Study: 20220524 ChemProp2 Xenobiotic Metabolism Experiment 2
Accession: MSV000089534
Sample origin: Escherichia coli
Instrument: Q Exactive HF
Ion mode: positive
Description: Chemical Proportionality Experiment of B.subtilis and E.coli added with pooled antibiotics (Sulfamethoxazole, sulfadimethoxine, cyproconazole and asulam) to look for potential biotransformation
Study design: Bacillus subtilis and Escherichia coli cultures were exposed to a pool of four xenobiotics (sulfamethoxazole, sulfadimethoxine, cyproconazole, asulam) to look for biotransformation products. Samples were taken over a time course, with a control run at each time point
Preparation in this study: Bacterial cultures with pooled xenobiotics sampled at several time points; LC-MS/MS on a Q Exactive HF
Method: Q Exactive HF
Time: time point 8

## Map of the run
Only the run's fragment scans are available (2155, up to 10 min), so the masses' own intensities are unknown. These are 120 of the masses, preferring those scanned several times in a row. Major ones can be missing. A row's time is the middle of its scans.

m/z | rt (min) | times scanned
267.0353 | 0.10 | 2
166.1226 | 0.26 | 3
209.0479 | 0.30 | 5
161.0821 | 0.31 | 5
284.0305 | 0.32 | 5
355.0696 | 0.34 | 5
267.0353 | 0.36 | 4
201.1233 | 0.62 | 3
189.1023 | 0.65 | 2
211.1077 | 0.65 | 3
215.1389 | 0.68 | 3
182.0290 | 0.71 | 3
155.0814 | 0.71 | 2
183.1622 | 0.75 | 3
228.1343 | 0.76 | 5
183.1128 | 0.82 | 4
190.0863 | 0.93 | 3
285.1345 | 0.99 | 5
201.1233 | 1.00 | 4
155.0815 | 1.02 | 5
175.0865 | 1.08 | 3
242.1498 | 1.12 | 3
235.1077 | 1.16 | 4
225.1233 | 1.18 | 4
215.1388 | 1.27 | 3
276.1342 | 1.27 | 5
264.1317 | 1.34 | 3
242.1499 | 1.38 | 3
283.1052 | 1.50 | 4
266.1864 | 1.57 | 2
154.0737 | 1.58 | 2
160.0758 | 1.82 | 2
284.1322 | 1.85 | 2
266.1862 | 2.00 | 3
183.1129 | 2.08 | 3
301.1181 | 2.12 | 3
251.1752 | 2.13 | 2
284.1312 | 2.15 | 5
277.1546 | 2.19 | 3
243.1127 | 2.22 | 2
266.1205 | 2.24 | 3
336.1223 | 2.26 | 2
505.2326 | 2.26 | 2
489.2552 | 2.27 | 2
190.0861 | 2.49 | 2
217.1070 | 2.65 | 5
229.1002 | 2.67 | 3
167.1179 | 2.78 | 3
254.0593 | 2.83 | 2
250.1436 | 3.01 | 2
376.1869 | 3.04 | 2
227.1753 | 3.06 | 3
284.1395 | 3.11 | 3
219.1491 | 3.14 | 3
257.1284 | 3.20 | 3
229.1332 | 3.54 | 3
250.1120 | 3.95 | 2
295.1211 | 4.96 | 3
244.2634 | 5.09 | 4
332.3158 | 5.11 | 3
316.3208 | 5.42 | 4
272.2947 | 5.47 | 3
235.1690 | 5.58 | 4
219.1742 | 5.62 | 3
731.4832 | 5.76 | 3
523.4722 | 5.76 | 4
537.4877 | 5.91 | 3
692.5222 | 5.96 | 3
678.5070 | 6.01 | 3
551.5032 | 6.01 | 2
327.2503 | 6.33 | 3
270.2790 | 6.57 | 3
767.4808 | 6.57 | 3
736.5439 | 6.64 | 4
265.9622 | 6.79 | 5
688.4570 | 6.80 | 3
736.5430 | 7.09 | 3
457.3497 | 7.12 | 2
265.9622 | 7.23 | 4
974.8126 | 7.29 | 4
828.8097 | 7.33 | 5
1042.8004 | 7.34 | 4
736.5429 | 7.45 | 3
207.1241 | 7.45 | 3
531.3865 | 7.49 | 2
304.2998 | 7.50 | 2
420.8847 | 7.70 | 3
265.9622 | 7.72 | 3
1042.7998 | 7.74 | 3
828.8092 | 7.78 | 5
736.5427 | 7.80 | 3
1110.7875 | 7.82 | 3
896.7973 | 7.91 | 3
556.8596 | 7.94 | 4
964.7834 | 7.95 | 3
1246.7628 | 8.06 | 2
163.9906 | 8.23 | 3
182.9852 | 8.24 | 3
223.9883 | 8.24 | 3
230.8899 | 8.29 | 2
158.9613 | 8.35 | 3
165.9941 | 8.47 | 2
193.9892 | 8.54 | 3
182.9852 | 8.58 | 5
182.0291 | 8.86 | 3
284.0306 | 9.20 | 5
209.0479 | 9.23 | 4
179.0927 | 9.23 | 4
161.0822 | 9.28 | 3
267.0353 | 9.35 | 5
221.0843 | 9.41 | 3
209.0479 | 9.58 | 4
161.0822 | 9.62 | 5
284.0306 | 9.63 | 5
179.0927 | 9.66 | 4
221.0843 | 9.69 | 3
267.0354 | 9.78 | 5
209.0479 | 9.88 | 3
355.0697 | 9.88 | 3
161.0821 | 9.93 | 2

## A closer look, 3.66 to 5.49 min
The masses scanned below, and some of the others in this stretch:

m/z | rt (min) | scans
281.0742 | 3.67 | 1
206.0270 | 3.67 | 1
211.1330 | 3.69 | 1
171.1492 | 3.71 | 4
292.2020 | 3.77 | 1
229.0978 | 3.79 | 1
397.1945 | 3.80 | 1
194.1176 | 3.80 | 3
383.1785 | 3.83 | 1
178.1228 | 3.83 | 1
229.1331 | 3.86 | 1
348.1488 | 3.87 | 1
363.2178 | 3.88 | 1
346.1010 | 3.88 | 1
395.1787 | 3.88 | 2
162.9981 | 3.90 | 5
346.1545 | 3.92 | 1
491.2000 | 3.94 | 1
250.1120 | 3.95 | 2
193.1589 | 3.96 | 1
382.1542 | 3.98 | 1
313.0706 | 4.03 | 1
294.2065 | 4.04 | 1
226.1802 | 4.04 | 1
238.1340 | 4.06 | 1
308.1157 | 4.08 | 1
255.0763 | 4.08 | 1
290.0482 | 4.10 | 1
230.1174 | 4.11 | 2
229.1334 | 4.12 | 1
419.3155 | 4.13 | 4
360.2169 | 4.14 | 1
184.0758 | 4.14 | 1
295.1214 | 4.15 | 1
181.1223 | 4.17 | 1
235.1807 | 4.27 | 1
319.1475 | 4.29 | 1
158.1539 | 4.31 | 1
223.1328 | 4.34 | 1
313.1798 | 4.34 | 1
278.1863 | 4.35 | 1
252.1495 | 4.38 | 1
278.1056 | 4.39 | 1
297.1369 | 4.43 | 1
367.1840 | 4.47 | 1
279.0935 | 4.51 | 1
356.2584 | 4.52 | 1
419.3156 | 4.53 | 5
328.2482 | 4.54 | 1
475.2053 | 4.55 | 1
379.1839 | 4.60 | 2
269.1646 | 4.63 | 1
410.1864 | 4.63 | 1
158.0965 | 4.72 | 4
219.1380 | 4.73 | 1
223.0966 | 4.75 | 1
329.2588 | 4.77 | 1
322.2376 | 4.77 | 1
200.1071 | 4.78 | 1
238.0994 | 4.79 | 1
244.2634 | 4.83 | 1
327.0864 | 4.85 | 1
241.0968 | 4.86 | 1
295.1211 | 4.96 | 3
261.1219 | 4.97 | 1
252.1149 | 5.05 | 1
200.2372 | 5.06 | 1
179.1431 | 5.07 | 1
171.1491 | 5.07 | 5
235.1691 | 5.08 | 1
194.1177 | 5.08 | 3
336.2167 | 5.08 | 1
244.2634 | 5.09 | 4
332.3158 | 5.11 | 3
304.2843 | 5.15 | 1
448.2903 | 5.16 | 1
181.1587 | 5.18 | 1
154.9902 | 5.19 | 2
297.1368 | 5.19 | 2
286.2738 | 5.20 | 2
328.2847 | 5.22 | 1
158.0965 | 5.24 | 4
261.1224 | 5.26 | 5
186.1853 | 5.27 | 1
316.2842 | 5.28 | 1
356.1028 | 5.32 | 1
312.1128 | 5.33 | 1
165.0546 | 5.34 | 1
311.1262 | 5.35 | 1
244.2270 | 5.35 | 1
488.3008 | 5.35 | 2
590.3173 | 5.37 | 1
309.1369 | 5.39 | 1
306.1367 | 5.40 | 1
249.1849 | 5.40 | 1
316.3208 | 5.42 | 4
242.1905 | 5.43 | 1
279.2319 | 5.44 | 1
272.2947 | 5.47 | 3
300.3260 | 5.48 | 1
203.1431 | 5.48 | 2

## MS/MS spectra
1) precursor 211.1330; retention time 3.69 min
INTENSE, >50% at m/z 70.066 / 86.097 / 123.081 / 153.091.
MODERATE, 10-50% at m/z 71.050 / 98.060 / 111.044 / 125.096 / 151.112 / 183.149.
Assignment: Mass differences fit C2H4O2 to 151.112. By mass alone: 151.112 C10H15O+, 125.096 C8H13O+, 123.081 C8H11O+, 111.044 C6H7O2+, 86.097 C5H12N+, 71.050 C4H7O+. Commonly read as 86.097 (leucine or isoleucine immonium), though other structures fit. Formula: undetermined. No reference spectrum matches.

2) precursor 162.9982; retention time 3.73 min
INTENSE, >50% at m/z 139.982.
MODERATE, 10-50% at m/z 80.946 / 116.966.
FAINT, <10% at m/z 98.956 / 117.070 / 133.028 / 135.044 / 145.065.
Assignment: Reads as inorganic or metal-containing ion. This scan alone may not settle the call. Confidence 0.78.

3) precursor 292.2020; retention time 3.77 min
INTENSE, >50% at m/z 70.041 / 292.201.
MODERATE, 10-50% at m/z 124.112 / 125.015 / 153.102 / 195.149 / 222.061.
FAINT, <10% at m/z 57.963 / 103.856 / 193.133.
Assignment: Formula candidates: C16H26N3O2+, score 0.77. If right, neutral C16H25N3O2, [M+H]+. Assuming C16H26N3O2+: peaks explained: 195.149 C11H19N2O+, 193.133 C11H17N2O+, 153.102 C8H13N2O+, 124.112 C8H14N+. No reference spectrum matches.

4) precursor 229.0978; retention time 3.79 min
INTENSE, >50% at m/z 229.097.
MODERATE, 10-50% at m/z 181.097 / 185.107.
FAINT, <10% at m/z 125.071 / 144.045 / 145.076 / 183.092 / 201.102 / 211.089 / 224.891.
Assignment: Ion formula probably C13H13N2O2+. Confidence 0.51.
Fragment ions:
m/z 229.097 precursor
m/z 201.102 C12H13N2O+
m/z 185.107 C12H13N2+
m/z 183.092 C12H11N2+
m/z 145.076 C9H9N2+
m/z 144.045 C9H6NO+
m/z 125.071 C6H9N2O+

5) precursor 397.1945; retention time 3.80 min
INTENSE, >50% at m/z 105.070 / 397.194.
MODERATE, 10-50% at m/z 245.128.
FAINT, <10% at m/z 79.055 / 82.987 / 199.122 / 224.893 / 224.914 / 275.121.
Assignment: Ion formula probably C23H29N2O2S+. Confidence 0.73.
Fragment ions:
m/z 397.194 precursor
m/z 275.121 C15H19N2OS+
m/z 245.128 C14H17N2O2+
m/z 105.070 C8H9+
m/z 79.055 C6H7+

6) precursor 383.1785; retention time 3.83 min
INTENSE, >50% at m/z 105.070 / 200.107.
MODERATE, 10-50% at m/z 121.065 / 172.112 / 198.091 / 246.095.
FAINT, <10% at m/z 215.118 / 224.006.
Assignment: Ion formula probably C22H27N2O2S+. Confidence 0.73.
Fragment ions:
m/z 246.095 C14H16NOS+
m/z 215.118 C13H15N2O+
m/z 200.107 C13H14NO+
m/z 198.091 C13H12NO+
m/z 172.112 C12H14N+
m/z 121.065 C8H9O+
m/z 105.070 C8H9+

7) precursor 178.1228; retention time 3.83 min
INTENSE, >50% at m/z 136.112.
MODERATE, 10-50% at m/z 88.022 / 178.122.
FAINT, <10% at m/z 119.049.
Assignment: Likely formula C11H15NO ([M+H]+, ion C11H16NO+). Confidence 0.82.
Fragment ions:
m/z 178.122 precursor
m/z 136.112 C9H14N+
m/z 119.049 C8H7O+

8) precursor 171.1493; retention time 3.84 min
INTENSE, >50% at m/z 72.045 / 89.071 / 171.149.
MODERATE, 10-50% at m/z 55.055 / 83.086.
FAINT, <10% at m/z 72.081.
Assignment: Likely formula C9H18N2O ([M+H]+, ion C9H19N2O+). Confidence 0.90.
Ranked candidates for C9H18N2O [M+H]+:
3-Cyclohexyl-1,1-dimethylurea, CN(C)C(=O)NC1CCCCC1 (28%)
none of these (72%)
Fragment ions:
m/z 171.149 precursor
m/z 89.071 C3H9N2O+
m/z 83.086 C6H11+
m/z 72.081 C4H10N+
m/z 72.045 C3H6NO+
m/z 55.055 C4H7+

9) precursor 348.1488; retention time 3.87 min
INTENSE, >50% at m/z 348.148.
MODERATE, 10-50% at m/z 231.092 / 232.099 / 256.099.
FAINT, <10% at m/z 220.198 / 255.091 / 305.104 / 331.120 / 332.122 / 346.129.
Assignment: Ion formula probably C24H18N3+. This scan alone may not settle the call. Confidence 0.68.
Fragment ions:
m/z 348.148 precursor
m/z 256.099 C18H12N2+•
m/z 255.091 C18H11N2+
m/z 232.099 C16H12N2+•
m/z 231.092 C16H11N2+

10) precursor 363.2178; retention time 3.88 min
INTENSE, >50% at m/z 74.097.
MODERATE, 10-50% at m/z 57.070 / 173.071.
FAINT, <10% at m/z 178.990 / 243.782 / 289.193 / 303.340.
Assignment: Formula candidates: C22H27N4O+, score 0.68. If right, neutral C22H26N4O, [M+H]+. Assuming C22H27N4O+: fragment formulas: 173.071 C10H9N2O+, 74.097 C4H12N+, 57.070 C4H9+. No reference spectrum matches.

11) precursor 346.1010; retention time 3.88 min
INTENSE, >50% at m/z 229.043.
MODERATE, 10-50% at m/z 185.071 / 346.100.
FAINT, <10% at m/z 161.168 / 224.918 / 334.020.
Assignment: Ion formula probably C20H16N3OS+. Confidence 0.51.
Ranked candidates for C20H15N3OS [M+H]+:
O=C(c1ccn2c1C(c1cccnc1)SC2)c1c[nH]c2ccccc12 (13%)
none of these (87%)
Fragment ions:
m/z 346.100 precursor
m/z 229.043 C12H9N2OS+
m/z 185.071 C11H9N2O+

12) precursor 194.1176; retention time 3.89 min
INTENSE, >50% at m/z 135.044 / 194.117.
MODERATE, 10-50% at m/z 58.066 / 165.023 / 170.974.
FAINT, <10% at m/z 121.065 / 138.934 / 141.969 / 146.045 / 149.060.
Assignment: Tentatively (4-carboxyphenyl)methyl-trimethylazanium, C[N+](C)(C)Cc1ccc(C(=O)O)cc1 (C11H16NO2, [M]+). Confidence 0.52.
Ranked candidates for C11H16NO2 [M]+:
(4-carboxyphenyl)methyl-trimethylazanium, C[N+](C)(C)Cc1ccc(C(=O)O)cc1 (52%)
(3-carboxyphenyl)methyl-trimethylazanium, C[N+](C)(C)Cc1cccc(C(=O)O)c1 (6%)
none of these (42%)
Fragment ions:
m/z 194.117 precursor
m/z 149.060 C9H9O2+
m/z 135.044 C8H7O2+
m/z 121.065 C8H9O+
m/z 58.066 C3H8N+

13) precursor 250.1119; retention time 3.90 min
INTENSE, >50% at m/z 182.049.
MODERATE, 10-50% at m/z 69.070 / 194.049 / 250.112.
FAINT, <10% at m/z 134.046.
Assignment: Tentatively N-(3-methylbut-2-enyl)-2-methylsulfanyl-7H-purin-6-amine, CSc1nc(NCC=C(C)C)c2[nH]cnc2n1 (C11H15N5S, [M+H]+). Confidence 0.62.
Ranked candidates for C11H15N5S [M+H]+:
N-(3-methylbut-2-enyl)-2-methylsulfanyl-7H-purin-6-amine, CSc1nc(NCC=C(C)C)c2[nH]cnc2n1 (62%)
none of these (38%)
Fragment ions:
m/z 250.112 precursor
m/z 194.049 C7H8N5S+
m/z 182.049 C6H8N5S+
m/z 134.046 C5H4N5+
m/z 69.070 C5H9+

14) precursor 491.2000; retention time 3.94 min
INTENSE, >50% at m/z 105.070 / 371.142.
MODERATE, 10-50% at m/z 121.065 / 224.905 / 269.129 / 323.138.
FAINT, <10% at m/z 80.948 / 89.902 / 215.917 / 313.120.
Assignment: Formula candidates: C28H31N2O4S+, score 0.58. If right, neutral C28H30N2O4S, [M+H]+. Assuming C28H31N2O4S+: fragment formulas: 371.142 C20H23N2O3S+, 323.138 C19H19N2O3+, 313.120 C17H17N2O4+, 269.129 C16H17N2O2+, 121.065 C8H9O+, 105.070 C8H9+. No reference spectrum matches.

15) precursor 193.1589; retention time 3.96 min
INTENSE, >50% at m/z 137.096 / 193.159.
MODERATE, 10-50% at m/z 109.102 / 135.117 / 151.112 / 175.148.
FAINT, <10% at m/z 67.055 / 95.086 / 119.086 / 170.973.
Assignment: Likely formula C13H20O ([M+H]+, ion C13H21O+). Confidence 0.80.
Ranked candidates for C13H20O [M+H]+:
Ionone, CC(=O)C=CC1C(C)=CCCC1(C)C (42%)
3,5,5-trimethyl-6-(2-methylprop-1-enyl)cyclohex-3-en-1-one, CC(C)=CC1C(=O)CC(C)=CC1(C)C (4%)
none of these (54%)
Fragment ions:
m/z 193.159 precursor
m/z 175.148 C13H19+
m/z 151.112 C10H15O+
m/z 137.096 C9H13O+
m/z 135.117 C10H15+
m/z 119.086 C9H11+
m/z 109.102 C8H13+
m/z 95.086 C7H11+
m/z 67.055 C5H7+

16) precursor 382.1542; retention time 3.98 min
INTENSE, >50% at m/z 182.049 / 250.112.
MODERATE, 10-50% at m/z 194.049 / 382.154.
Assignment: Likely CSc1nc(NCC=C(C)C)c2ncn(C3OC(CO)C(O)C3O)c2n1 (C16H23N5O4S, [M+H]+). Confidence 0.78.
Ranked candidates for C16H23N5O4S [M+H]+:
CSc1nc(NCC=C(C)C)c2ncn(C3OC(CO)C(O)C3O)c2n1 (78%)
none of these (22%)
Fragment ions:
m/z 382.154 precursor
m/z 250.112 C11H16N5S+
m/z 194.049 C7H8N5S+
m/z 182.049 C6H8N5S+

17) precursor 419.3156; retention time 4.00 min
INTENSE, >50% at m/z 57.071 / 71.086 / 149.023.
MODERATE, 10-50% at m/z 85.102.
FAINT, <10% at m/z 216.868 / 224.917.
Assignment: Likely formula C26H42O4 ([M+H]+, ion C26H43O4+). Confidence 0.98.
Fragment ions:
m/z 149.023 C8H5O3+
m/z 85.102 C6H13+
m/z 71.086 C5H11+
m/z 57.071 C4H9+

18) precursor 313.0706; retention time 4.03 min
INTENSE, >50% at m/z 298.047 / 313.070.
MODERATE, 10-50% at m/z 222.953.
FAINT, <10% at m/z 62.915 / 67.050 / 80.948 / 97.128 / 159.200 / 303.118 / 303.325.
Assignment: Likely formula C17H12O6 ([M+H]+, ion C17H13O6+). Confidence 0.88.
Ranked candidates for C17H14O7 [M+H-H2O]+:
malvidin, COc1cc(-c2[o+]c3cc(O)cc(O)c3cc2O)cc(OC)c1[O-] (17%)
none of these (83%)
Fragment ions:
m/z 313.070 precursor
m/z 298.047 C16H10O6+•

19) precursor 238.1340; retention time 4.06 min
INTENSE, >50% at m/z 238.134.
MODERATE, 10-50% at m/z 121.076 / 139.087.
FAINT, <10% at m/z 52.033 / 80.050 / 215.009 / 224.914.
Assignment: Ion formula probably C15H16N3+. This scan alone may not settle the call. Confidence 0.79.
Fragment ions:
m/z 238.134 precursor
m/z 121.076 C7H9N2+
m/z 80.050 C5H6N+

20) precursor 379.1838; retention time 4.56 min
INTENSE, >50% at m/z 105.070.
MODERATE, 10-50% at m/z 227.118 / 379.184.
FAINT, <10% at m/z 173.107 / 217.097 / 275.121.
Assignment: Likely formula C23H26N2OS ([M+H]+, ion C23H27N2OS+). Confidence 0.75.
Fragment ions:
m/z 379.184 precursor
m/z 275.121 C15H19N2OS+
m/z 227.118 C14H15N2O+
m/z 173.107 C11H13N2+
m/z 105.070 C8H9+

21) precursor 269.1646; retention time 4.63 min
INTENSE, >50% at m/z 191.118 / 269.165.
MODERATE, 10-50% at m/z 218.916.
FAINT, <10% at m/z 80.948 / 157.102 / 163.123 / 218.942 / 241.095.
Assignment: Ion formula probably C17H21N2O+. Confidence 0.59.
Fragment ions:
m/z 269.165 precursor
m/z 191.118 C11H15N2O+
m/z 163.123 C10H15N2+
m/z 157.102 C12H13+

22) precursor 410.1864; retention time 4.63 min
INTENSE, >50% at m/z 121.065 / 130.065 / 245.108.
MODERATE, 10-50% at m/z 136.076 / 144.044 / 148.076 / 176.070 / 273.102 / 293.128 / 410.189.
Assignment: Likely formula C26H23N3O2 ([M+H]+, ion C26H24N3O2+). Confidence 0.83.
Fragment ions:
m/z 410.189 precursor
m/z 293.128 C18H17N2O2+
m/z 273.102 C18H13N2O+
m/z 245.108 C17H13N2+
m/z 176.070 C10H10NO2+
m/z 148.076 C9H10NO+
m/z 144.044 C9H6NO+
m/z 136.076 C8H10NO+
m/z 130.065 C9H8N+
m/z 121.065 C8H9O+

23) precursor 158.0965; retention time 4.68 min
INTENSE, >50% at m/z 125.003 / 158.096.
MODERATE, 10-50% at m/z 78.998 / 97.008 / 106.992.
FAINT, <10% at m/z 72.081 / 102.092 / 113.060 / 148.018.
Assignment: Formula: undetermined. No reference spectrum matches.

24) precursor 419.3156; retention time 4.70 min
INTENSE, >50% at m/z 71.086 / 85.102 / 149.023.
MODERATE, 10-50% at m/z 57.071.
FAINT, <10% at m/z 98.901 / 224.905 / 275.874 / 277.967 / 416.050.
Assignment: Likely formula C26H42O4 ([M+H]+, ion C26H43O4+). Confidence 0.97. Likely class: Benzene and substituted derivatives.
Fragment ions:
m/z 149.023 C8H5O3+
m/z 85.102 C6H13+
m/z 71.086 C5H11+
m/z 57.071 C4H9+

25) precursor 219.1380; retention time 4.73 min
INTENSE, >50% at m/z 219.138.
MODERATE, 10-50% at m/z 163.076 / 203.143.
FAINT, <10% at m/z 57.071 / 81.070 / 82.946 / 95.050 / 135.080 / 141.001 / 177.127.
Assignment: Mass differences fit C2H2O to 177.127, C4H8 to 163.076. Formula candidates: C14H19O2+, score 0.84. Assuming C14H19O2+: fragments: 177.127 C12H17O+, 163.076 C10H11O2+, 135.080 C9H11O+, 95.050 C6H7O+, 81.070 C6H9+, 57.071 C4H9+. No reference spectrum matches.

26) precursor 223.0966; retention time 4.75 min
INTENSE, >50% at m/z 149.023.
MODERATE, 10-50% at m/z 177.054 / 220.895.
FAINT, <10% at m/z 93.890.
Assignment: Tentatively Diethyl phthalate, CCOC(=O)c1ccccc1C(=O)OCC (C12H14O4, [M+H]+). Confidence 0.58.
Ranked candidates for C12H14O4 [M+H]+:
Diethyl phthalate, CCOC(=O)c1ccccc1C(=O)OCC (58%)
Monobutyl phthalate, CCCCOC(=O)c1ccccc1C(=O)O (7%)
none of these (35%)
Fragment ions:
m/z 177.054 C10H9O3+
m/z 149.023 C8H5O3+

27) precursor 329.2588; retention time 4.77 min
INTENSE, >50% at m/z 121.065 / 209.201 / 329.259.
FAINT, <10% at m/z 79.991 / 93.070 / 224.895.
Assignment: Likely formula C21H32N2O ([M+H]+, ion C21H33N2O+). Confidence 0.87.
Fragment ions:
m/z 329.259 precursor
m/z 209.201 C13H25N2+
m/z 121.065 C8H9O+
m/z 93.070 C7H9+

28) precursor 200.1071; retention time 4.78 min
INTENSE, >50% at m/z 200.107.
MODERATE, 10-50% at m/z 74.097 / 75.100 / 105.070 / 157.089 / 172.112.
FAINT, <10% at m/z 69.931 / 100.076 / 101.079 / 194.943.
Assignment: Likely formula C13H13NO ([M+H]+, ion C13H14NO+).

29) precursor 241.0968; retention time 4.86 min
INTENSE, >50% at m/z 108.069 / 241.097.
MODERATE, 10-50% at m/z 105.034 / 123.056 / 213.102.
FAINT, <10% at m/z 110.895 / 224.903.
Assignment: Likely formula C14H12N2O2 ([M+H]+, ion C14H13N2O2+). Confidence 0.84.
Ranked candidates for C14H12N2O2 [M+H]+:
1-(3,4-diaminophenyl)-2-phenylethane-1,2-dione, Nc1ccc(C(=O)C(=O)c2ccccc2)cc1N (41%)
1-(3,5-diaminophenyl)-2-phenylethane-1,2-dione, Nc1cc(N)cc(C(=O)C(=O)c2ccccc2)c1 (12%)
none of these (47%)
Fragment ions:
m/z 241.097 precursor
m/z 213.102 C13H13N2O+
m/z 123.056 C6H7N2O+
m/z 108.069 C6H8N2+•
m/z 105.034 C7H5O+

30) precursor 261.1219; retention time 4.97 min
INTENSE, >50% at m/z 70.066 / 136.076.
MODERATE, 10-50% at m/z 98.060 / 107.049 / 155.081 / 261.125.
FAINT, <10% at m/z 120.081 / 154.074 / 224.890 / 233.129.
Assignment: [M+H]+ of C14H16N2O3; a weak lead is cyclo(tyrosyl-prolyl), O=C1NC(Cc2ccc(O)cc2)C(=O)N2CCCC12 or something close to it. Confidence 0.68. Likely class: Carboxylic acids and derivatives.
Fragment ions:
m/z 261.125 precursor
m/z 233.129 C13H17N2O2+
m/z 155.081 C7H11N2O2+
m/z 136.076 C8H10NO+
m/z 120.081 C8H10N+
m/z 107.049 C7H7O+
m/z 98.060 C5H8NO+
m/z 70.066 C4H8N+

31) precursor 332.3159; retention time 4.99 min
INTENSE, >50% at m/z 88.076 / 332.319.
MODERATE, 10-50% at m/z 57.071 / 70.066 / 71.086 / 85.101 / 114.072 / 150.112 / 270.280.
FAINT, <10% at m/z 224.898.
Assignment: By mass alone: 88.076 C4H10NO+, 85.101 C6H13+, 71.086 C5H11+, 70.066 C4H8N+. Commonly read as 70.066 (proline immonium), though other structures fit. Formula: undetermined. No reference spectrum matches.

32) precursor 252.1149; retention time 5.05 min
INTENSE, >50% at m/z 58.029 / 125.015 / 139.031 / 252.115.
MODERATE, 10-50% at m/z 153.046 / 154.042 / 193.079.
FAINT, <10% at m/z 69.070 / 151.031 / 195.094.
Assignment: Likely formula C14H18ClNO ([M+H]+, ion C14H19ClNO+). Confidence 0.86. Likely class: Benzene and substituted derivatives.
Fragment ions:
m/z 252.115 precursor
m/z 195.094 C12H16Cl+
m/z 193.079 C12H14Cl+
m/z 154.042 C8H9ClN+
m/z 153.046 C9H10Cl+
m/z 151.031 C9H8Cl+
m/z 139.031 C8H8Cl+
m/z 125.015 C7H6Cl+
m/z 69.070 C5H9+
m/z 58.029 C2H4NO+

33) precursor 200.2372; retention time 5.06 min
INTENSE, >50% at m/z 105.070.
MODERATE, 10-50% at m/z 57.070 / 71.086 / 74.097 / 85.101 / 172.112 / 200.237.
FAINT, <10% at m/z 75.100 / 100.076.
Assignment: The ion is C13H30N+.

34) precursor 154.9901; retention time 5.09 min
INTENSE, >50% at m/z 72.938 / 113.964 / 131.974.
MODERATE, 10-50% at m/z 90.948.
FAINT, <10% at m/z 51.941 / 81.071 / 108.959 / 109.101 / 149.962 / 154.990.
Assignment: Reads as inorganic or metal-containing ion. Confidence 0.80.

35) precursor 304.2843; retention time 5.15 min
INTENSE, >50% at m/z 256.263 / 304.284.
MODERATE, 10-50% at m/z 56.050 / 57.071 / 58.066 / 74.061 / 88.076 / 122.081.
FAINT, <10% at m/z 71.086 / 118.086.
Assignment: [M+H]+ of C17H37NO3; a weak lead is N,N-bis(2-hydroxyethyl)tridecan-1-amine oxide, CCCCCCCCCCCCC[N+]([O-])(CCO)CCO or something close to it. Confidence 0.56. Likely class: Organonitrogen compounds.
Fragment ions:
m/z 304.284 precursor
m/z 256.263 C16H34NO+
m/z 122.081 C4H12NO3+
m/z 118.086 C5H12NO2+
m/z 88.076 C4H10NO+
m/z 74.061 C3H8NO+
m/z 71.086 C5H11+
m/z 58.066 C3H8N+
m/z 57.071 C4H9+
m/z 56.050 C3H6N+

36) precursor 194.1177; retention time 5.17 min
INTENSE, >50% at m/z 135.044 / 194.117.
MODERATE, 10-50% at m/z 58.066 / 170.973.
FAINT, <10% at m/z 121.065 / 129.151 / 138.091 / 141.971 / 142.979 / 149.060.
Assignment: Tentatively (4-carboxyphenyl)methyl-trimethylazanium, C[N+](C)(C)Cc1ccc(C(=O)O)cc1 (C11H16NO2, [M]+). Confidence 0.55.
Ranked candidates for C11H16NO2 [M]+:
(4-carboxyphenyl)methyl-trimethylazanium, C[N+](C)(C)Cc1ccc(C(=O)O)cc1 (55%)
(3-carboxyphenyl)methyl-trimethylazanium, C[N+](C)(C)Cc1cccc(C(=O)O)c1 (6%)
none of these (39%)
Fragment ions:
m/z 194.117 precursor
m/z 149.060 C9H9O2+
m/z 138.091 C8H12NO+
m/z 135.044 C8H7O2+
m/z 121.065 C8H9O+
m/z 58.066 C3H8N+

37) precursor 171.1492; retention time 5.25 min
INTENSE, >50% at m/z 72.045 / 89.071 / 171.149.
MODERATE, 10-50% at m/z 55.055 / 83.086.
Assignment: Likely formula C9H18N2O ([M+H]+, ion C9H19N2O+). Confidence 0.90.
Ranked candidates for C9H18N2O [M+H]+:
3-Cyclohexyl-1,1-dimethylurea, CN(C)C(=O)NC1CCCCC1 (28%)
none of these (72%)
Fragment ions:
m/z 171.149 precursor
m/z 89.071 C3H9N2O+
m/z 83.086 C6H11+
m/z 72.045 C3H6NO+
m/z 55.055 C4H7+

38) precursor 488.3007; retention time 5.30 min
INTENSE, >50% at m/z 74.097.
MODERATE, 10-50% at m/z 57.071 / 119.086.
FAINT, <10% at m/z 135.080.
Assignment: Ion formula probably C28H42NO6+. This scan alone may not settle the call. Confidence 0.72.
Fragment ions:
m/z 135.080 C9H11O+
m/z 119.086 C9H11+
m/z 74.097 C4H12N+
m/z 57.071 C4H9+

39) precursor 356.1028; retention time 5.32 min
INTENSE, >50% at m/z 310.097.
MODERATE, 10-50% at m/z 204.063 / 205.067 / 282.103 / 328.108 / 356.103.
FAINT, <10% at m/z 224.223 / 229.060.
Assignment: Likely Pityriacitrin B, O=C(O)c1cc2c([nH]c3ccccc32)c(C(=O)c2c[nH]c3ccccc23)n1 (C21H13N3O3, [M+H]+). Confidence 0.72.
Ranked candidates for C21H13N3O3 [M+H]+:
Pityriacitrin B, O=C(O)c1cc2c([nH]c3ccccc32)c(C(=O)c2c[nH]c3ccccc23)n1 (72%)
none of these (28%)
Fragment ions:
m/z 356.103 precursor
m/z 328.108 C20H14N3O2+
m/z 310.097 C20H12N3O+
m/z 282.103 C19H12N3+

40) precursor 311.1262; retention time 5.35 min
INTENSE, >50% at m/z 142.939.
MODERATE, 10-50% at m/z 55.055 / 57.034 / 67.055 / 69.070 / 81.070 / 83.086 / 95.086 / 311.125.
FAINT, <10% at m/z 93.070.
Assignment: By mass alone: 95.086 C7H11+, 93.070 C7H9+, 83.086 C6H11+, 81.070 C6H9+, 69.070 C5H9+, 67.055 C5H7+, 55.055 C4H7+. Formula: undetermined. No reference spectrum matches.

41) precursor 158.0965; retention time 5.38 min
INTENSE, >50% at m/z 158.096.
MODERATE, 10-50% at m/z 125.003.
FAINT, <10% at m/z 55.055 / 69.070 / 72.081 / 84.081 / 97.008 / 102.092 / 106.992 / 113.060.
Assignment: Ion formula probably C11H12N+. Possibly formed in the source.

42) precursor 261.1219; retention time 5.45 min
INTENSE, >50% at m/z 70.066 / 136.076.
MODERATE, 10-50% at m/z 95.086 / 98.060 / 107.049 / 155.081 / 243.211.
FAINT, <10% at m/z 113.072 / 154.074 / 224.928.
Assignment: By mass alone: 155.081 C7H11N2O2+, 136.076 C8H10NO+, 107.049 C7H7O+, 98.060 C5H8NO+, 95.086 C7H11+, 70.066 C4H8N+. Commonly read as 136.076 (tyrosine immonium), 70.066 (proline immonium), though other structures fit. Formula: undetermined. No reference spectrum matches.

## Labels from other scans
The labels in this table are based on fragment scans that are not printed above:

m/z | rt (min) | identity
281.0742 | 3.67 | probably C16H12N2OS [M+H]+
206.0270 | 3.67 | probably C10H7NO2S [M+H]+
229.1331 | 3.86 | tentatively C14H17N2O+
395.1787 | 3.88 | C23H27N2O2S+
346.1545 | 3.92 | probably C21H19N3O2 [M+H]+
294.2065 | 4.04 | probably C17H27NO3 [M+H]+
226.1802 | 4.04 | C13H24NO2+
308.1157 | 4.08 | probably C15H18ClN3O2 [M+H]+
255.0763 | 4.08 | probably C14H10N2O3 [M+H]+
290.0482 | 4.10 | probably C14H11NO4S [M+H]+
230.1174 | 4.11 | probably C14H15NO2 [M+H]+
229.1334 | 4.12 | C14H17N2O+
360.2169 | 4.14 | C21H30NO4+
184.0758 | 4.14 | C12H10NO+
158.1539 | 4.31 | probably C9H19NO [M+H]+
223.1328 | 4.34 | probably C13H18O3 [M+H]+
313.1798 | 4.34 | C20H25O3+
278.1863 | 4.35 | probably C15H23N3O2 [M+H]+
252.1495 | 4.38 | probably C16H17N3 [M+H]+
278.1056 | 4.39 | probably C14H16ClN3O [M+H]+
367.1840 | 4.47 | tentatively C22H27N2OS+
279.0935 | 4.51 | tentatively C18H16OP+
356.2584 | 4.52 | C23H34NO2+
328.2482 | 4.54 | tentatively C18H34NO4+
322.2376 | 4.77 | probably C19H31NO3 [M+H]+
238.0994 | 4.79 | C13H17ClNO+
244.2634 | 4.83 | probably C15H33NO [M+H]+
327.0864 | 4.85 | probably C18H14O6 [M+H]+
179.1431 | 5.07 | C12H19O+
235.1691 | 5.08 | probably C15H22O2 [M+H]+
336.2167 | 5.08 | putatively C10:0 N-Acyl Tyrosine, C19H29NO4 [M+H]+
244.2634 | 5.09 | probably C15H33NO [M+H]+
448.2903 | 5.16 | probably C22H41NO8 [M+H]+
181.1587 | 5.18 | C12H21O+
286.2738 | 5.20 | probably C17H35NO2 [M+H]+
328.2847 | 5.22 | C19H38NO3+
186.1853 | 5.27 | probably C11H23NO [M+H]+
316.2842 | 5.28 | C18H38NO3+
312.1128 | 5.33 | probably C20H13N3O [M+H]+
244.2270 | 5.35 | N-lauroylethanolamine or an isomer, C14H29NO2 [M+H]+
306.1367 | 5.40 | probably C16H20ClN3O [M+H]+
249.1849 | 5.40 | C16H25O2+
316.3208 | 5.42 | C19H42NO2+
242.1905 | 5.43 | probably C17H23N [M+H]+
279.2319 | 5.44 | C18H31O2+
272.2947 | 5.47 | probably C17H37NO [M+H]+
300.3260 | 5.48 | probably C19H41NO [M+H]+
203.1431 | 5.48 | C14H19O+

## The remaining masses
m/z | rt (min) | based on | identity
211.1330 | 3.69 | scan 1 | not assigned
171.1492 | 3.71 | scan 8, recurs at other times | probably C9H18N2O [M+H]+ (perhaps background, or a peak's tail)
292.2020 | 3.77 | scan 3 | not assigned
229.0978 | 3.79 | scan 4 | tentatively C13H13N2O2+
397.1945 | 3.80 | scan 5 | tentatively C23H29N2O2S+
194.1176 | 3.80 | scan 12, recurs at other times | tentatively (4-carboxyphenyl)methyl-trimethylazanium, C11H16NO2 [M]+, usually a lab contaminant (perhaps background, or a peak's tail)
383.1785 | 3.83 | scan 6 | tentatively C22H27N2O2S+
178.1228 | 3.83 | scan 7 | probably C11H15NO [M+H]+
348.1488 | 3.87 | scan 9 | tentatively C24H18N3+
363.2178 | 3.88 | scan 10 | not assigned
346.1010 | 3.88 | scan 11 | tentatively C20H16N3OS+
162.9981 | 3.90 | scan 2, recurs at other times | probably an inorganic or metal-containing ion (perhaps background, or a peak's tail)
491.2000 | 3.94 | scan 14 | not assigned
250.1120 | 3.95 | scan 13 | tentatively N-(3-methylbut-2-enyl)-2-methylsulfanyl-7H-purin-6-amine, C11H15N5S [M+H]+
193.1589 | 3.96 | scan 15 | probably C13H20O [M+H]+
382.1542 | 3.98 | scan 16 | likely CSc1nc(NCC=C(C)C)c2ncn(C3OC(CO)C(O)C3O)c2n1, C16H23N5O4S [M+H]+
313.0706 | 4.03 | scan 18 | probably C17H12O6 [M+H]+
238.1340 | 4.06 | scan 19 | tentatively C15H16N3+
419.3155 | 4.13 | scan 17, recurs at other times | probably C26H42O4 [M+H]+ (perhaps background, or a peak's tail)
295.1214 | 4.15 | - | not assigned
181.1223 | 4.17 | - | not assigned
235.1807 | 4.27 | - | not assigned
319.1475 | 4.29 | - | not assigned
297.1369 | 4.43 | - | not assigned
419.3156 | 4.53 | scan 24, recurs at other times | probably C26H42O4 [M+H]+ (perhaps background, or a peak's tail)
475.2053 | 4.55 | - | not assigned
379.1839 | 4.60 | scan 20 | probably C23H26N2OS [M+H]+
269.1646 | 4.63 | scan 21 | tentatively C17H21N2O+
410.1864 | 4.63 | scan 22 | probably C26H23N3O2 [M+H]+
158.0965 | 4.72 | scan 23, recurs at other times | not assigned (perhaps background, or a peak's tail)
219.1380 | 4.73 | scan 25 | not assigned
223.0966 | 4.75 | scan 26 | tentatively Diethyl phthalate, C12H14O4 [M+H]+, usually a lab contaminant
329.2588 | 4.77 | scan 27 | probably C21H32N2O [M+H]+
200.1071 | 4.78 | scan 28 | probably C13H13NO [M+H]+
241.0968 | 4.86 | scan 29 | probably C14H12N2O2 [M+H]+
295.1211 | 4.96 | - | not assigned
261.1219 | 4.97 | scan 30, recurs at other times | tentatively cyclo(tyrosyl-prolyl) or an isomer, C14H16N2O3 [M+H]+ (perhaps background, or a peak's tail)
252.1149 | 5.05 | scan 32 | probably C14H18ClNO [M+H]+
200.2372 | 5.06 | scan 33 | probably C13H30N+
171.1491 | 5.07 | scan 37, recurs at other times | probably C9H18N2O [M+H]+ (perhaps background, or a peak's tail)
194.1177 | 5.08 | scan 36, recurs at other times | tentatively (4-carboxyphenyl)methyl-trimethylazanium, C11H16NO2 [M]+, usually a lab contaminant (perhaps background, or a peak's tail)
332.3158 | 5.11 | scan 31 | not assigned
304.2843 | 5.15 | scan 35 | tentatively N,N-bis(2-hydroxyethyl)tridecan-1-amine oxide or an isomer, C17H37NO3 [M+H]+, usually a lab contaminant
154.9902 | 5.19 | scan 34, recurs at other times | probably an inorganic or metal-containing ion (perhaps background, or a peak's tail)
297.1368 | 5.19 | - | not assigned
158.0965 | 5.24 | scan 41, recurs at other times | tentatively C11H12N+ (perhaps background, or a peak's tail)
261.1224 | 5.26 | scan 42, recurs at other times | not assigned (perhaps background, or a peak's tail)
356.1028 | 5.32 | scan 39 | likely Pityriacitrin B, C21H13N3O3 [M+H]+
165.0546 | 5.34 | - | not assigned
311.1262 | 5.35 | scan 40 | not assigned
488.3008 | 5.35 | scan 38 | tentatively C28H42NO6+
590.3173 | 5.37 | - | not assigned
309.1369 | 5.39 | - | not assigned